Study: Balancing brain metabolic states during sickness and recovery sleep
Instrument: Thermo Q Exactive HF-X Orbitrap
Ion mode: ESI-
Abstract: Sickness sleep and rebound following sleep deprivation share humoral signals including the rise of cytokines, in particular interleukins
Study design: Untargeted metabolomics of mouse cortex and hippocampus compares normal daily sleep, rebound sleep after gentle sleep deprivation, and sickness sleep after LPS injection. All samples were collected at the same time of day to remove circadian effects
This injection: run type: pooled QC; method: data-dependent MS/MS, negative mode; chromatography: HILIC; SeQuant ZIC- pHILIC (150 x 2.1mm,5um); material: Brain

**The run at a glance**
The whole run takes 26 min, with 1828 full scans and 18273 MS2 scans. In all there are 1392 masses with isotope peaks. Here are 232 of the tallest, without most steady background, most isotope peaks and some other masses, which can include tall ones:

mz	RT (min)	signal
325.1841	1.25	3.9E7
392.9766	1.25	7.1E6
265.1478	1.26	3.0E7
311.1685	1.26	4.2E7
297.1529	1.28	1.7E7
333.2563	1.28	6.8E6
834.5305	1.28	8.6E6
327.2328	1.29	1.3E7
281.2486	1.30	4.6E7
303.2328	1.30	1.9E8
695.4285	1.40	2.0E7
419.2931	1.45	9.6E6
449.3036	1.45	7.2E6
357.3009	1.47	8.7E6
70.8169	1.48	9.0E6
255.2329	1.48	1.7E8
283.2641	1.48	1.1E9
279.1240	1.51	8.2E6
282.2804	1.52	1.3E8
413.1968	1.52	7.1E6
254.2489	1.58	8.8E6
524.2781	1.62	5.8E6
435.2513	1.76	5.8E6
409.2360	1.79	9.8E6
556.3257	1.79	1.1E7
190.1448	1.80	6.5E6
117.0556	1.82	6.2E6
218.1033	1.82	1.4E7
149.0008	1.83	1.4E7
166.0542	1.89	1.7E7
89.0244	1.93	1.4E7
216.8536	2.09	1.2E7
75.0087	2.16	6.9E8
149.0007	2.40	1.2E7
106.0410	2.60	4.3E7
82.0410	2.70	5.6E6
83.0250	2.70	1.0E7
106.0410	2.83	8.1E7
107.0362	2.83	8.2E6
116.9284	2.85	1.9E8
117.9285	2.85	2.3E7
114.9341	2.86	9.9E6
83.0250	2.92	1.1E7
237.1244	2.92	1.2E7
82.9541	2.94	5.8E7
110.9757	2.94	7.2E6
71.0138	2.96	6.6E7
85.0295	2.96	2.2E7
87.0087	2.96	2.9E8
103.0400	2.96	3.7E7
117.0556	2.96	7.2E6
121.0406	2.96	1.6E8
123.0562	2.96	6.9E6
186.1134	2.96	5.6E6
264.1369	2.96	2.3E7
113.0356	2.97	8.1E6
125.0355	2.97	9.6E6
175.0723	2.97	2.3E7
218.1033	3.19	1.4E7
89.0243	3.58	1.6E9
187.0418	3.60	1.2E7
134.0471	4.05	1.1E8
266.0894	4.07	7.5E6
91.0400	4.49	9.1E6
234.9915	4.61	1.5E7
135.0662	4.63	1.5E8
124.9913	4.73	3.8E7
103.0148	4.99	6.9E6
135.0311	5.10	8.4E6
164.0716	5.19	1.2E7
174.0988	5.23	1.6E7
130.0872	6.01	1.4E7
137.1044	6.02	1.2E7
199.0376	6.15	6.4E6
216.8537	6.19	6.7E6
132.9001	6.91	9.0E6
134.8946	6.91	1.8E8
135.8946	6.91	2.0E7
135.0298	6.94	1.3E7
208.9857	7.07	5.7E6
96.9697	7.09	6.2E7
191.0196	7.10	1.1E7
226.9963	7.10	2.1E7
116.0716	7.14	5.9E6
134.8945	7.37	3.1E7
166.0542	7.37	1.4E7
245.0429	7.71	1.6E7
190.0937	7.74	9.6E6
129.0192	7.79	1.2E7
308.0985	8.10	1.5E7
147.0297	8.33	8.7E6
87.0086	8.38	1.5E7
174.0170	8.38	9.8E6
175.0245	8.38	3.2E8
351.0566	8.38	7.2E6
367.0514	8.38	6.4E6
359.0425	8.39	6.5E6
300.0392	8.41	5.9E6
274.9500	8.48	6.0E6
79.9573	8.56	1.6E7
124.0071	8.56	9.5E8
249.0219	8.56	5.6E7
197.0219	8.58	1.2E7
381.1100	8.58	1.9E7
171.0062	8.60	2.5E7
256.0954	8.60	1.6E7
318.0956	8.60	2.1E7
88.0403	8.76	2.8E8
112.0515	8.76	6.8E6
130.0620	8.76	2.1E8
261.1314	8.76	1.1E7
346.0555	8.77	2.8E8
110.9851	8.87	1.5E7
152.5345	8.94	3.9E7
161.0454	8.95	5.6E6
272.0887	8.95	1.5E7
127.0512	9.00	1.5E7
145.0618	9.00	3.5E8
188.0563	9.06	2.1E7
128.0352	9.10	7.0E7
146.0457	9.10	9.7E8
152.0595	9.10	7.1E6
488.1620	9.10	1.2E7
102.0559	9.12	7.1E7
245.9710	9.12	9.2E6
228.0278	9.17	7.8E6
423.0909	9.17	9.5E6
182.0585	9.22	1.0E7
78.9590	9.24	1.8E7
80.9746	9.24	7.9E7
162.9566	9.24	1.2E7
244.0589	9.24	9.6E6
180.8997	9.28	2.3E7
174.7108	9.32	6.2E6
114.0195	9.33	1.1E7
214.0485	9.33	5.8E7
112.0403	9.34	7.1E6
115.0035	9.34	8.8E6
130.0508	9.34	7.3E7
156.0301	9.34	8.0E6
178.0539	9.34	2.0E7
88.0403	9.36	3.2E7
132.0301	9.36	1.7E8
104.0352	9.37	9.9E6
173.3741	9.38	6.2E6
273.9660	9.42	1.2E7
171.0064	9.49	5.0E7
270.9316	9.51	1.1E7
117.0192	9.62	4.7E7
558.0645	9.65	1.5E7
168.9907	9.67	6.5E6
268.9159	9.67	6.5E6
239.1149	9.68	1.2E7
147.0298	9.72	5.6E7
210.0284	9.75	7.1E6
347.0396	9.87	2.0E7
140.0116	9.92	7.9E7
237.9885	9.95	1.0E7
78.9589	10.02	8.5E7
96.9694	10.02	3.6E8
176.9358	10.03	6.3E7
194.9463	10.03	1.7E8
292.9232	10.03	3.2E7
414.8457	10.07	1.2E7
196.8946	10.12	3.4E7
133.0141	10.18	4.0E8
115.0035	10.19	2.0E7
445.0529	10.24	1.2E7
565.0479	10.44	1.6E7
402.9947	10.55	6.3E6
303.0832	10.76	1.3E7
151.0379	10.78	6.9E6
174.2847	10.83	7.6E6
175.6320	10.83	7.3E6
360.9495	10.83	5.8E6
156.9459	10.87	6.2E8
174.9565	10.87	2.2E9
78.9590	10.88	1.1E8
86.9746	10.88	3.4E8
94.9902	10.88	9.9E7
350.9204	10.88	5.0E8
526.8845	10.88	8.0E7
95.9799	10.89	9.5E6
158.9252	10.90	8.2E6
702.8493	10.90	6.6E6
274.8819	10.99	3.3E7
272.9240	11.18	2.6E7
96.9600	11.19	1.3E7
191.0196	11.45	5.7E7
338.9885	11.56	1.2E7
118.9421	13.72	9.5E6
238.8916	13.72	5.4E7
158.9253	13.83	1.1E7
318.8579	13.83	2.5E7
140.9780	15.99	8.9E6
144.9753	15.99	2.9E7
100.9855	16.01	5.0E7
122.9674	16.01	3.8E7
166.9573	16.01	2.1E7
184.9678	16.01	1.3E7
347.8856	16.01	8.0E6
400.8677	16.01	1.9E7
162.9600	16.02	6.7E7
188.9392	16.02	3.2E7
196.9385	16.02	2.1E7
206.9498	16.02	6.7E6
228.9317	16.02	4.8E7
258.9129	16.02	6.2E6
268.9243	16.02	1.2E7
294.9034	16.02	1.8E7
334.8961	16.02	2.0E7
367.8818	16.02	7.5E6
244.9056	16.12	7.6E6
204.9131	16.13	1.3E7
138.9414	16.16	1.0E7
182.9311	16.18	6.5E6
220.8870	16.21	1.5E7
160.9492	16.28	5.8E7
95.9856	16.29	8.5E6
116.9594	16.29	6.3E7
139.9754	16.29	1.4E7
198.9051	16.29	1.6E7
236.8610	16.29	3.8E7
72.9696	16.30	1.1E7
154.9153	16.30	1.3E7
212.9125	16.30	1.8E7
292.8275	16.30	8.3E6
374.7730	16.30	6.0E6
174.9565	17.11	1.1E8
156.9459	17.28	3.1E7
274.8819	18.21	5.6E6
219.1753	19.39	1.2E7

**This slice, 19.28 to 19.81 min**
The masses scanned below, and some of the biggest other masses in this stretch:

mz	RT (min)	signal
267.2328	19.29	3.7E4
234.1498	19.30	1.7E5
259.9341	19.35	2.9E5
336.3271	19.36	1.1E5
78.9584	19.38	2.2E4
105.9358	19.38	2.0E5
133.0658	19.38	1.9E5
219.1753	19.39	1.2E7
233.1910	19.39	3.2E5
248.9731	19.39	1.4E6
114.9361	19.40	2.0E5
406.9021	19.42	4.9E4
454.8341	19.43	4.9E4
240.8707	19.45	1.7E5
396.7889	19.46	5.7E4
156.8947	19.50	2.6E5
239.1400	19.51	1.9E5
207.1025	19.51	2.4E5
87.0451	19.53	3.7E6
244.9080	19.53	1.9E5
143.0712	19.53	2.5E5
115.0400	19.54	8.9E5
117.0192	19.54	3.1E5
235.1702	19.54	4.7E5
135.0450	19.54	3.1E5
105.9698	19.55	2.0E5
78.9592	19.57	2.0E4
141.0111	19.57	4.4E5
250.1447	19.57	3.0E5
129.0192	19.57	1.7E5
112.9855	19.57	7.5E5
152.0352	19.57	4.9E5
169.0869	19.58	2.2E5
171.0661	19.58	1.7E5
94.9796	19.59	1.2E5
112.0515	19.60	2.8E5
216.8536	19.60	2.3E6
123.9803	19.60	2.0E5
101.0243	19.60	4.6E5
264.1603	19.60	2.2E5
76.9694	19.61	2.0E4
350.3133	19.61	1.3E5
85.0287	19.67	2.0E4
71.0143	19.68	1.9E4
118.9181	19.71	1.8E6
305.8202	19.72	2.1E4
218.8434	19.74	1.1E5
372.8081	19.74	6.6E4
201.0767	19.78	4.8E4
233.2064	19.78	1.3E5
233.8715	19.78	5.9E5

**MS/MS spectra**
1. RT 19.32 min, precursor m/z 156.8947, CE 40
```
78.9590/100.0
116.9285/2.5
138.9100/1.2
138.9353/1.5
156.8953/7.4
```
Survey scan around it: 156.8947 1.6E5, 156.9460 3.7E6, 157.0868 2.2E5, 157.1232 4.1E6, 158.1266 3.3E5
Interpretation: Likely inorganic or metal-containing ion. Estimated probability 0.80. The spectrum may be mixed.

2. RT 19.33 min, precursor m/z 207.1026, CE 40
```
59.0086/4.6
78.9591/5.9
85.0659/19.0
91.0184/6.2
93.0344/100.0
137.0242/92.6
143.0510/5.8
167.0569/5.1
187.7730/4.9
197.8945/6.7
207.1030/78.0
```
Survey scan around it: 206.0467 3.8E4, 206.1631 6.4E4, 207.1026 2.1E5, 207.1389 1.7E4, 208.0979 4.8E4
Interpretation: Ion C12H15O3-, likely [M-H]- of C12H16O3; structure open. Estimated probability 1.00.
Fragment ions:
  85.0659 = C5H9O-
  93.0344 = C6H5O-
  137.0242 = C7H5O3- (loss of C5H10)
  143.0510 = C10H7O-
  207.1030 = C12H15O3- precursor
Candidates for C12H16O3 [M-H]-, with the chance of each:
  0.36 Isoamyl salicylate, CC(C)CCOC(=O)c1ccccc1O
  0.21 Amyl salicylate, CCCCCOC(=O)c1ccccc1O
  0.04 2-methylbutyl 2-hydroxybenzoate, CCC(C)COC(=O)c1ccccc1O
  0.39 not listed

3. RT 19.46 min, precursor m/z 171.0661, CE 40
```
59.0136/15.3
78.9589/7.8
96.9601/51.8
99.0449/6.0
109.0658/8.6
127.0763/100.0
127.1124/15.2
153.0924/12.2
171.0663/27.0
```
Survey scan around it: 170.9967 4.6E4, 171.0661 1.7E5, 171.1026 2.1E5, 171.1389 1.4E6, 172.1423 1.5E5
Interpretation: Composition C8H11O4-; not identified further. Estimated probability 0.96.
Fragment ions:
  59.0136 = C2H3O2-
  99.0449 = C5H7O2- (loss of C3H4O2)
  109.0658 = C7H9O- (loss of CH2O3)
  127.0763 = C7H11O2- (loss of CO2)
  171.0663 = C8H11O4- precursor

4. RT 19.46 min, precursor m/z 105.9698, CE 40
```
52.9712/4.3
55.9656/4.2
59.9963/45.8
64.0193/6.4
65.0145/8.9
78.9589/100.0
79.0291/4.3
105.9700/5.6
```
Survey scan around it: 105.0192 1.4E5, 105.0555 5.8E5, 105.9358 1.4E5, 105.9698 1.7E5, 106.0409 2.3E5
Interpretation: Composition CHNO3P-; not identified further. Another ion of the same compound would help confirm this. Estimated probability 0.97.
Fragment ions:
  78.9589 = O3P- (loss of HCN)
  105.9700 = CHNO3P- precursor

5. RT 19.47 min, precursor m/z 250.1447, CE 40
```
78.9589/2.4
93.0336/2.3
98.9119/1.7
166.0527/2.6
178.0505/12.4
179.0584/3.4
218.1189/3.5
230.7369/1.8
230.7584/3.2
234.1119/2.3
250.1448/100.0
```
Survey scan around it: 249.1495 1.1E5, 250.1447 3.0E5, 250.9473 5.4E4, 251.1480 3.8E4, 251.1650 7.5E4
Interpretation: Ion formula probably C14H20NO3-. This spectrum alone may not be enough to confirm it. Estimated probability 0.71.
Fragment ions:
  93.0336 = C6H5O-
  178.0505 = C9H8NO3- (loss of C5H12)
  179.0584 = C9H9NO3-•
  218.1189 = C13H16NO2- (loss of CH4O)
  250.1448 = C14H20NO3- precursor

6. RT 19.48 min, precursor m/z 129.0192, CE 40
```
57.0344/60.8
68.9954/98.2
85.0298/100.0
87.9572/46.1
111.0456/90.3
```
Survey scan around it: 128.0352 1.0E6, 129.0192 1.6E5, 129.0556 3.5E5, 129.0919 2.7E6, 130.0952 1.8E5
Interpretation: Composition C5H5O4-; not identified further. The spectrum may be mixed.

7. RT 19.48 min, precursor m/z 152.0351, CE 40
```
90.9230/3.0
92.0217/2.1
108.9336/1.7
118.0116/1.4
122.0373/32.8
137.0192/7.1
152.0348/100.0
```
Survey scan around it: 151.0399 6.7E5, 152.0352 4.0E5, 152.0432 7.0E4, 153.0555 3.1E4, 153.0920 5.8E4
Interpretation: Ion C7H6NO3-, likely [M-H]- of C7H7NO3; structure open.

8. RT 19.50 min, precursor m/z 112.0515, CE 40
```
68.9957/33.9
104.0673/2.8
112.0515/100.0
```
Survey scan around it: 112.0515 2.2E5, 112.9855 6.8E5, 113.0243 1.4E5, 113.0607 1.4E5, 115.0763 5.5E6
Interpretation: Composition C4H6N3O-; not identified further. A better scan would help confirm this.

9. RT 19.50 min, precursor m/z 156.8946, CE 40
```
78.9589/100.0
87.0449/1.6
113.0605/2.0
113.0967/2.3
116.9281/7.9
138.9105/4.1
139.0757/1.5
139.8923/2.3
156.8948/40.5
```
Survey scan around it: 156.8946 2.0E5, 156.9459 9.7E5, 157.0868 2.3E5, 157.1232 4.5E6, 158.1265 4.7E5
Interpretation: Likely inorganic or metal-containing ion. Estimated probability 0.80. The spectrum may be mixed.

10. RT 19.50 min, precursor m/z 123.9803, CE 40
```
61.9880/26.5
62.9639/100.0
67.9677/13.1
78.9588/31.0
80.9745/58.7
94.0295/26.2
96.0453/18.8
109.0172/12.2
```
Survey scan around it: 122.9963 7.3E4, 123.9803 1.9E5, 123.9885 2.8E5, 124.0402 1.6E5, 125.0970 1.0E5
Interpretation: Precursor loses HNCO to 80.9745, CH3NO to 78.9588. The spectrum may be mixed.

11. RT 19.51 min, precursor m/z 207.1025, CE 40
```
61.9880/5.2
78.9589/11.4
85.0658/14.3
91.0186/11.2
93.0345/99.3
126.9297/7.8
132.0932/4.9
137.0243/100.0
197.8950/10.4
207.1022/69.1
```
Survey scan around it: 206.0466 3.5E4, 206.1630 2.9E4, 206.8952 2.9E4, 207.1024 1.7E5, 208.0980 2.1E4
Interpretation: Ion C12H15O3-, likely [M-H]- of C12H16O3; structure open. Estimated probability 1.00. Likely class: Benzene and substituted derivatives.
Fragment ions:
  85.0658 = C5H9O-
  93.0345 = C6H5O-
  137.0243 = C7H5O3- (loss of C5H10)
  207.1022 = C12H15O3- precursor
Candidates for C12H16O3 [M-H]-, with the chance of each:
  0.36 Isoamyl salicylate, CC(C)CCOC(=O)c1ccccc1O
  0.21 Amyl salicylate, CCCCCOC(=O)c1ccccc1O
  0.04 2-methylbutyl 2-hydroxybenzoate, CCC(C)COC(=O)c1ccccc1O
  0.39 not listed

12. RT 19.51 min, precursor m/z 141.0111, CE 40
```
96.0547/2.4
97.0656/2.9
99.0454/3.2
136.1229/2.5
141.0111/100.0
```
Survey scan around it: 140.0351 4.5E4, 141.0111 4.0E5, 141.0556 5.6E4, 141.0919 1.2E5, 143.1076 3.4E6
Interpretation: Ion formula probably C7H6ClO-.

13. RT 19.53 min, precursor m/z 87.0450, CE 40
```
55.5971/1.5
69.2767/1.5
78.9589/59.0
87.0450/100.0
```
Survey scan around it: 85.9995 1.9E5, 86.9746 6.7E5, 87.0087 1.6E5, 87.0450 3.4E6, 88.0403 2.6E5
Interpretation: Composition C4H7O2-; not identified further. Another ion of the same compound would help confirm this.

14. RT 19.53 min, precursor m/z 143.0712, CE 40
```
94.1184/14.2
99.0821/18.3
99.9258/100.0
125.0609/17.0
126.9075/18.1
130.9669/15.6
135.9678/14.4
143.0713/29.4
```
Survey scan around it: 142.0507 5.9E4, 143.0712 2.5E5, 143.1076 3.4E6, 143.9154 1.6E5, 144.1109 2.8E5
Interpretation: Composition C7H11O3-; not identified further. A better scan would help confirm this. The spectrum may be mixed.

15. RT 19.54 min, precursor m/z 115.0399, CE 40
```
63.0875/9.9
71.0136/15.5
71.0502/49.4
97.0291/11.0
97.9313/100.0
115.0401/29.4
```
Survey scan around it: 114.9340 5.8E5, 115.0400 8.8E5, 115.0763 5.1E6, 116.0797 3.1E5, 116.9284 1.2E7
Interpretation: Ion C5H7O3-, likely [M-H]- of C5H8O3; structure open. The spectrum may be mixed.

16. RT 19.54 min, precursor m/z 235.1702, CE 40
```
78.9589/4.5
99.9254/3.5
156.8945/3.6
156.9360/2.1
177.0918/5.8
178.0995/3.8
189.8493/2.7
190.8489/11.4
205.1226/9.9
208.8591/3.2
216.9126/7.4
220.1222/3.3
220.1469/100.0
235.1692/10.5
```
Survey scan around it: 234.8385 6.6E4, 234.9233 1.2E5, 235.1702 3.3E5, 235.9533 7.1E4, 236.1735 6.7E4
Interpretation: Ranked ion formulas (unconfirmed): C15H23O2-, score 0.64. If right, neutral C15H24O2, [M-H]-. Assuming C15H23O2-: fragments: 205.1226 C13H17O2-, 177.0918 C11H13O2-.

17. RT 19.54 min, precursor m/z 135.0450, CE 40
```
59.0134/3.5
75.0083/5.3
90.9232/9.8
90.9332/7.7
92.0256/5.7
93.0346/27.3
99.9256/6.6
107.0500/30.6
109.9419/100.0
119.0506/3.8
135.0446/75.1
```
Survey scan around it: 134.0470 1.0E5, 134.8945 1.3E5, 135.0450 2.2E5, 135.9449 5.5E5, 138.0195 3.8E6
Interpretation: Ion C8H7O2-, likely [M-H]- of C8H8O2; structure open. The spectrum may be mixed.

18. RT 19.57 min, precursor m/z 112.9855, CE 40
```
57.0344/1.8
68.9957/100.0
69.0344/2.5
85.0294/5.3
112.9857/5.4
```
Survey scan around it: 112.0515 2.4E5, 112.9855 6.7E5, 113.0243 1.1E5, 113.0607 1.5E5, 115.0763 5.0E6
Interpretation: Tentatively Trifluoroacetic acid, O=C(O)C(F)(F)F or a related isomer (C2HF3O2, [M-H]-). Estimated probability 0.52. Likely class: Carboxylic acids and derivatives.
Fragment ions:
  68.9957 = CF3- (loss of CO2)
  112.9857 = C2F3O2- precursor
Candidates for C2HF3O2 [M-H]-, with the chance of each:
  0.49 Trifluoroacetic acid, O=C(O)C(F)(F)F
  0.51 not listed

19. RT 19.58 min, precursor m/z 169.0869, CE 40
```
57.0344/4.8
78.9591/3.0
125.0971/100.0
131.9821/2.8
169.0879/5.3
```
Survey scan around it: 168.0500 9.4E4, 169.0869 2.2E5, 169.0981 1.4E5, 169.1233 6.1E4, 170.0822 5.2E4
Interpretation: Ion C9H13O3-, likely [M-H]- of C9H14O3; structure open. Estimated probability 0.93.
Fragment ions:
  57.0344 = C3H5O-
  125.0971 = C8H13O- (loss of CO2)
  169.0879 = C9H13O3- precursor

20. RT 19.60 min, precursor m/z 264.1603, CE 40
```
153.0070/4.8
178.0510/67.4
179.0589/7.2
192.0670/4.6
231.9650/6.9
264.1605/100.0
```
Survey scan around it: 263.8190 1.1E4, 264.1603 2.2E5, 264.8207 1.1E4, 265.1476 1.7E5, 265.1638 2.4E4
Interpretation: Ion C15H22NO3-, likely [M-H]- of C15H23NO3; structure open. Estimated probability 0.99.
Fragment ions:
  178.0510 = C9H8NO3- (loss of C6H14)
  179.0589 = C9H9NO3-•
  192.0670 = C10H10NO3- (loss of C5H12)
  264.1605 = C15H22NO3- precursor

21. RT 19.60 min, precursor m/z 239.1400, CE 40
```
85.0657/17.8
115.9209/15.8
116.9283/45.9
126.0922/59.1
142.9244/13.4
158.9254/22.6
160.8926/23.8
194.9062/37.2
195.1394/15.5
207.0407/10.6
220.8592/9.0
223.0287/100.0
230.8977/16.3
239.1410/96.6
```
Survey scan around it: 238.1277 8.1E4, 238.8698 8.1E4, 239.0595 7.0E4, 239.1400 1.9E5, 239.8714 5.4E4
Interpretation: Not annotated. The spectrum may be mixed.

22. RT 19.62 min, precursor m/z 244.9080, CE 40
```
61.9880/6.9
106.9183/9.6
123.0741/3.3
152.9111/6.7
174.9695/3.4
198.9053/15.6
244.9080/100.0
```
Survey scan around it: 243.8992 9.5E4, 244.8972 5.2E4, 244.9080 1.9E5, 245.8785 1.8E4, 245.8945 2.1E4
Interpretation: Likely inorganic or metal-containing ion. Estimated probability 0.80.

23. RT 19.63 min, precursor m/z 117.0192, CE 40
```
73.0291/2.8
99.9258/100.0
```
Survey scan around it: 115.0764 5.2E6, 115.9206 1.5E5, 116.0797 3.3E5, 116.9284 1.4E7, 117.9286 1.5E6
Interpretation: Composition C4H5O4-; not identified further. The spectrum may be mixed.

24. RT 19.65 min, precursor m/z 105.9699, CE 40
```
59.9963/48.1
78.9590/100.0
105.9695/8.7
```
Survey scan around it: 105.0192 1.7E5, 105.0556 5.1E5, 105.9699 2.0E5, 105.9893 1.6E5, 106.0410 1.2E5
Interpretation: Composition CHNO3P-; not identified further. Another ion of the same compound would help confirm this. Estimated probability 0.97.
Fragment ions:
  78.9590 = O3P- (loss of HCN)
  105.9695 = CHNO3P- precursor

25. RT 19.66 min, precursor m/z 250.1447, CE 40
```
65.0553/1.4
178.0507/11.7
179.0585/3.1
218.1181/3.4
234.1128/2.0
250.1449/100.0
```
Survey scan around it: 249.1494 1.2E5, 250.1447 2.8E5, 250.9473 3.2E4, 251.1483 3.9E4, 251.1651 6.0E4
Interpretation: Ion C14H20NO3-, likely [M-H]- of C14H21NO3; structure open. Estimated probability 0.94.
Fragment ions:
  178.0507 = C9H8NO3- (loss of C5H12)
  179.0585 = C9H9NO3-•
  218.1181 = C13H16NO2- (loss of CH4O)
  234.1128 = C13H16NO3- (loss of CH4)
  250.1449 = C14H20NO3- precursor

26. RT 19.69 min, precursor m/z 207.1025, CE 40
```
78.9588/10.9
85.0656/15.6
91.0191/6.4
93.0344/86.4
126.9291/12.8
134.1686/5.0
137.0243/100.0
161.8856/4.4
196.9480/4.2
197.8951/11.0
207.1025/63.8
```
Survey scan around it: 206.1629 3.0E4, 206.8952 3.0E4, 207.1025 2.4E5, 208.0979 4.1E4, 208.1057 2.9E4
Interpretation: Ion C12H15O3-, likely [M-H]- of C12H16O3; structure open. Estimated probability 1.00.
Fragment ions:
  85.0656 = C5H9O-
  93.0344 = C6H5O-
  137.0243 = C7H5O3- (loss of C5H10)
  207.1025 = C12H15O3- precursor
Candidates for C12H16O3 [M-H]-, with the chance of each:
  0.36 Isoamyl salicylate, CC(C)CCOC(=O)c1ccccc1O
  0.21 Amyl salicylate, CCCCCOC(=O)c1ccccc1O
  0.04 2-methylbutyl 2-hydroxybenzoate, CCC(C)COC(=O)c1ccccc1O
  0.39 not listed

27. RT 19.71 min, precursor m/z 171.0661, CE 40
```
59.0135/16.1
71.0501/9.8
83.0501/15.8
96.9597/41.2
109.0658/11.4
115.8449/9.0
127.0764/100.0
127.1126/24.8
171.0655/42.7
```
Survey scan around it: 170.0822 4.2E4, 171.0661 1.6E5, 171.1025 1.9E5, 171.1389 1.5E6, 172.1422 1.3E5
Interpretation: Composition C8H11O4-; not identified further. Estimated probability 0.96.
Fragment ions:
  59.0135 = C2H3O2-
  71.0501 = C4H7O-
  83.0501 = C5H7O- (loss of C3H4O3)
  109.0658 = C7H9O- (loss of CH2O3)
  127.0764 = C7H11O2- (loss of CO2)
  171.0655 = C8H11O4- precursor

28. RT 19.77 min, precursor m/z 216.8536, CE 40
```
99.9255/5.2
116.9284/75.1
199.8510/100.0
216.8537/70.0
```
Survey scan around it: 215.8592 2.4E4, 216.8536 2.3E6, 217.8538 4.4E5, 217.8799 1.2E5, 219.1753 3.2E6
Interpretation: Likely inorganic or metal-containing ion. Estimated probability 0.80.

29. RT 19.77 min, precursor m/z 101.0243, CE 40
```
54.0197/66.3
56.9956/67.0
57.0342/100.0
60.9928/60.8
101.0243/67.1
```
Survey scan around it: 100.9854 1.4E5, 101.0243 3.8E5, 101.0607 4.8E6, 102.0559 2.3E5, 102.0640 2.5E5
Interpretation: Composition C4H5O3-; not identified further. Estimated probability 1.00.
Fragment ions:
  57.0342 = C3H5O- (loss of CO2)
  60.9928 = CHO3- (loss of C3H4)
  101.0243 = C4H5O3- precursor

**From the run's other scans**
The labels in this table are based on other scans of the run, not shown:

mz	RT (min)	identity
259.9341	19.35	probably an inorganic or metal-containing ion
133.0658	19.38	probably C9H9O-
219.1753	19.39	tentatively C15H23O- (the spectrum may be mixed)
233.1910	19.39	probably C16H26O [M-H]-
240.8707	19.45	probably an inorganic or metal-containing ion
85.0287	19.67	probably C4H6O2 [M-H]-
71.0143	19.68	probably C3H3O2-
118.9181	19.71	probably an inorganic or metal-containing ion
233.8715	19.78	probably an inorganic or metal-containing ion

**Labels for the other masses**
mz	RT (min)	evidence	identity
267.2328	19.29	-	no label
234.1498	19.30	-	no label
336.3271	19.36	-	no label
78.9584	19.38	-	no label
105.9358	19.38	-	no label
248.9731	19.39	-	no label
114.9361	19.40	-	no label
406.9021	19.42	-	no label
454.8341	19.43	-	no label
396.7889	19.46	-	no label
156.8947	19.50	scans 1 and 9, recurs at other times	probably an inorganic or metal-containing ion (perhaps background, or a peak's tail)
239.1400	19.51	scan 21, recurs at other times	no label (perhaps background, or a peak's tail)
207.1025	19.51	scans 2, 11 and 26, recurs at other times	probably C12H16O3 [M-H]- (perhaps background, or a peak's tail)
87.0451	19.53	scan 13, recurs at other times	probably C4H7O2- (perhaps background, or a peak's tail)
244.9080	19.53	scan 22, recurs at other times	probably an inorganic or metal-containing ion (perhaps background, or a peak's tail)
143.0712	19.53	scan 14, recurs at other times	probably C7H11O3- (the spectrum may be mixed) (perhaps background, or a peak's tail)
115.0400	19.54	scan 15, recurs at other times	probably C5H8O3 [M-H]- (the spectrum may be mixed) (perhaps background, or a peak's tail)
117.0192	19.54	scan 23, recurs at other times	probably C4H5O4- (the spectrum may be mixed) (perhaps background, or a peak's tail)
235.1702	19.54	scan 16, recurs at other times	no label (perhaps background, or a peak's tail)
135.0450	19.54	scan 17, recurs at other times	probably C8H8O2 [M-H]- (the spectrum may be mixed) (perhaps background, or a peak's tail)
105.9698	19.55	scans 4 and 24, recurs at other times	probably CHNO3P- (perhaps background, or a peak's tail)
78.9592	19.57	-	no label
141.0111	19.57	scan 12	tentatively C7H6ClO-
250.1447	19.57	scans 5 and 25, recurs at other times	probably C14H21NO3 [M-H]- (perhaps background, or a peak's tail)
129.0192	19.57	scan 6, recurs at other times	probably C5H5O4- (the spectrum may be mixed) (perhaps background, or a peak's tail)
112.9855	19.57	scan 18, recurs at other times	tentatively Trifluoroacetic acid or an isomer, C2HF3O2 [M-H]-, usually a lab contaminant (perhaps background, or a peak's tail)
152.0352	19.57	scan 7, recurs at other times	probably C7H7NO3 [M-H]- (perhaps background, or a peak's tail)
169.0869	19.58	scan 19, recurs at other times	probably C9H14O3 [M-H]- (perhaps background, or a peak's tail)
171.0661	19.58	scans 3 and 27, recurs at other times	C8H11O4- (perhaps background, or a peak's tail)
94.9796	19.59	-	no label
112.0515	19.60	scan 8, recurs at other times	probably C4H6N3O- (perhaps background, or a peak's tail)
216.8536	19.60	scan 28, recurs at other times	probably an inorganic or metal-containing ion (perhaps background, or a peak's tail)
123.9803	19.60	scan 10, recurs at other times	no label (perhaps background, or a peak's tail)
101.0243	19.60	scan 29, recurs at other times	C4H5O3- (perhaps background, or a peak's tail)
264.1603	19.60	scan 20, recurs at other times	probably C15H23NO3 [M-H]- (perhaps background, or a peak's tail)
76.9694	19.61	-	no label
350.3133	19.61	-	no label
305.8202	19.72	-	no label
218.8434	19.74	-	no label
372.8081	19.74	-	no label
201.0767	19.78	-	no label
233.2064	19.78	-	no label